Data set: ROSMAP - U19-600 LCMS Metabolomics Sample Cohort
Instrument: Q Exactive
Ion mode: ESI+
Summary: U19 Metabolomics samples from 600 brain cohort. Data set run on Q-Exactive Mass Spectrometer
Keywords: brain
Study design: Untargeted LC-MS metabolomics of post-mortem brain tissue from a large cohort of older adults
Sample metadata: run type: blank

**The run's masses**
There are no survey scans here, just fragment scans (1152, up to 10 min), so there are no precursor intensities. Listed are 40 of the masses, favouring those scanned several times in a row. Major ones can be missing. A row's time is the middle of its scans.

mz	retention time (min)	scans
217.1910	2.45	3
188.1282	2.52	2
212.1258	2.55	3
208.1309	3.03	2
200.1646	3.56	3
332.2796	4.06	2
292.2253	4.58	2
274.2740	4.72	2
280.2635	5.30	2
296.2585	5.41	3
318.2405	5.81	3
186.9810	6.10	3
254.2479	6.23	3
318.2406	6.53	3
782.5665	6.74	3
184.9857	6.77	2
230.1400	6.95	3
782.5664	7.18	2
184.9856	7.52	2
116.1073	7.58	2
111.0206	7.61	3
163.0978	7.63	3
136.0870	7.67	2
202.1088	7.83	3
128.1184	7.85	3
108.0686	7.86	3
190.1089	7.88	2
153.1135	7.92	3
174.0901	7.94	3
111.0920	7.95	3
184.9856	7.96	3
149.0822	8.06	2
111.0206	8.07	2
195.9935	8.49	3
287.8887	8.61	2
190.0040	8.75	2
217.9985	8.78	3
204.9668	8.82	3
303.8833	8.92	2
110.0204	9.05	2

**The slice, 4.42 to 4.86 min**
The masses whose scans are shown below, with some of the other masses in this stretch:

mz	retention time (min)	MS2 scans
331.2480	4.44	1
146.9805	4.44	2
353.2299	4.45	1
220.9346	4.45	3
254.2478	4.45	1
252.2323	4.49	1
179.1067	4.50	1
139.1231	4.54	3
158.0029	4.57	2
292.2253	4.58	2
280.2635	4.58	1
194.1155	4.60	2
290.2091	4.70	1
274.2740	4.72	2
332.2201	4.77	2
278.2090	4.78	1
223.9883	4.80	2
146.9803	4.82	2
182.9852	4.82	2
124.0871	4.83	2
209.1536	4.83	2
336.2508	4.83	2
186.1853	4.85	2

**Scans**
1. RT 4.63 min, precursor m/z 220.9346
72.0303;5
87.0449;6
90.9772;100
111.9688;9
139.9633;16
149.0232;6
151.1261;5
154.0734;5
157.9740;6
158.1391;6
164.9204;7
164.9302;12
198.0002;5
Likely inorganic or metal-containing ion. Confidence 0.80.

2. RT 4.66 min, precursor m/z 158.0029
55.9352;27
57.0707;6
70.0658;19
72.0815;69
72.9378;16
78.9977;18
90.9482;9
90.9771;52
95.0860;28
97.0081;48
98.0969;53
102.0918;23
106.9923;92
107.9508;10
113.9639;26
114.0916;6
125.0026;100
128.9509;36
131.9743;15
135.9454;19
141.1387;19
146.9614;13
Formula: undetermined. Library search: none.

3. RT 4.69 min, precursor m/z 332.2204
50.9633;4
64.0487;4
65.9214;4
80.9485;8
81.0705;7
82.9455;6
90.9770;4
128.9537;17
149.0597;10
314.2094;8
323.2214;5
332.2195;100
Best ion formula, uncertain: C18H31NNaO3+. This scan alone may not settle the call.

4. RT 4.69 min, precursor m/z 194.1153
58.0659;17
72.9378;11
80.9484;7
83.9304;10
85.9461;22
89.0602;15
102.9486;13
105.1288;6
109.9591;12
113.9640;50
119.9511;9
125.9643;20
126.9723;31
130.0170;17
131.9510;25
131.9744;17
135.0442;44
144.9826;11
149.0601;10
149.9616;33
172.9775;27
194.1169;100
Likely inorganic or metal-containing ion. This scan alone may not settle the call. Confidence 0.74.

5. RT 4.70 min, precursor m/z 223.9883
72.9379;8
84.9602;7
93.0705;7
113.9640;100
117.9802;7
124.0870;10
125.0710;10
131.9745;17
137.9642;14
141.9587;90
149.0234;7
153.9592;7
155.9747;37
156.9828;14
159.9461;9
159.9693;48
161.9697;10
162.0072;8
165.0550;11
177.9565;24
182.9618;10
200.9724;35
Likely inorganic or metal-containing ion. Confidence 0.80.

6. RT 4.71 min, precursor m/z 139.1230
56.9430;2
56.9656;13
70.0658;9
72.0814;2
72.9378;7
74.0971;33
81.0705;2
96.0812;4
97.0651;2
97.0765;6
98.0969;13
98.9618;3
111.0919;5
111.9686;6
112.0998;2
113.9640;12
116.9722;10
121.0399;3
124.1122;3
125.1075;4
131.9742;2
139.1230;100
Best ion formula, uncertain: C8H15N2+. This spectrum alone may not be enough to confirm it. Confidence 0.83.
Peak assignments: m/z 139.1230 C8H15N2+ precursor; m/z 125.1075 C7H13N2+ (CH2 lost); m/z 111.0919 C6H11N2+ (C2H4 lost); m/z 98.0969 C6H12N+ (C2H3N lost); m/z 97.0765 C5H9N2+ (C3H6 lost); m/z 96.0812 C6H10N+ (C2H5N lost); m/z 81.0705 C6H9+ (C2H6N2 lost); m/z 74.0971 C4H12N+ (C4H3N lost); m/z 72.0814 C4H10N+ (C4H5N lost); m/z 70.0658 C4H8N+ (C4H7N lost)

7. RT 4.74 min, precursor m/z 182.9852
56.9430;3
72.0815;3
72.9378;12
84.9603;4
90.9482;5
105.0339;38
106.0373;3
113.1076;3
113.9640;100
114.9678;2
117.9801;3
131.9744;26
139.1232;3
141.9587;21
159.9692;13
Likely inorganic or metal-containing ion. Confidence 0.80.

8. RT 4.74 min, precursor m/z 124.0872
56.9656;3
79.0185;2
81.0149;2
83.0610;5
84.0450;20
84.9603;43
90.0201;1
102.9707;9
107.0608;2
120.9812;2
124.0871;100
Best ion formula, uncertain: C6H10N3+. This scan alone may not settle the call.

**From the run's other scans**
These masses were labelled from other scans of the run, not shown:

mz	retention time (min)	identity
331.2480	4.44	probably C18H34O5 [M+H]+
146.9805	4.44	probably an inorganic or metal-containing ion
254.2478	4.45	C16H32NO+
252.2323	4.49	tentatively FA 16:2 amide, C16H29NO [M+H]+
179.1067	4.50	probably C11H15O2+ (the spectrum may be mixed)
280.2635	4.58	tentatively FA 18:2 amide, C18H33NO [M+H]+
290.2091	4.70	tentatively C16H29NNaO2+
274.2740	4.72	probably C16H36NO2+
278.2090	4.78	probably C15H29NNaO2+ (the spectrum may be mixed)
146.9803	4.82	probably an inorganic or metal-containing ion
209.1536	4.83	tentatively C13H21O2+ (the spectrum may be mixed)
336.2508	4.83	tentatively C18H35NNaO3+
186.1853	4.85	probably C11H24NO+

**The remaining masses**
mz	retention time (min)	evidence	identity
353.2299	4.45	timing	probably [M+Na]+ of the molecule that gives 331.2480 (C18H34O5)
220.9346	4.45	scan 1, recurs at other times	probably an inorganic or metal-containing ion (perhaps background, or a peak's tail)
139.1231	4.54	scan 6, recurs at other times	tentatively C8H15N2+ (perhaps background, or a peak's tail)
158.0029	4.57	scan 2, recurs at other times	unlabelled (perhaps background, or a peak's tail)
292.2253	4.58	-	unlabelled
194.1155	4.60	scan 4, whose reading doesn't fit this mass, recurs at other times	unlabelled (perhaps background, or a peak's tail)
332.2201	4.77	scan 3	tentatively C18H31NNaO3+
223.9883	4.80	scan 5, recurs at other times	probably an inorganic or metal-containing ion (perhaps background, or a peak's tail)
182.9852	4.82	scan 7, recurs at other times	probably an inorganic or metal-containing ion (perhaps background, or a peak's tail)
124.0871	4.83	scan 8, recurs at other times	tentatively C6H10N3+ (perhaps background, or a peak's tail)

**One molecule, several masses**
- At 4.44 min, 2 masses probably come from one molecule, C18H34O5: 331.2480 [M+H]+ and 353.2299 [M+Na]+.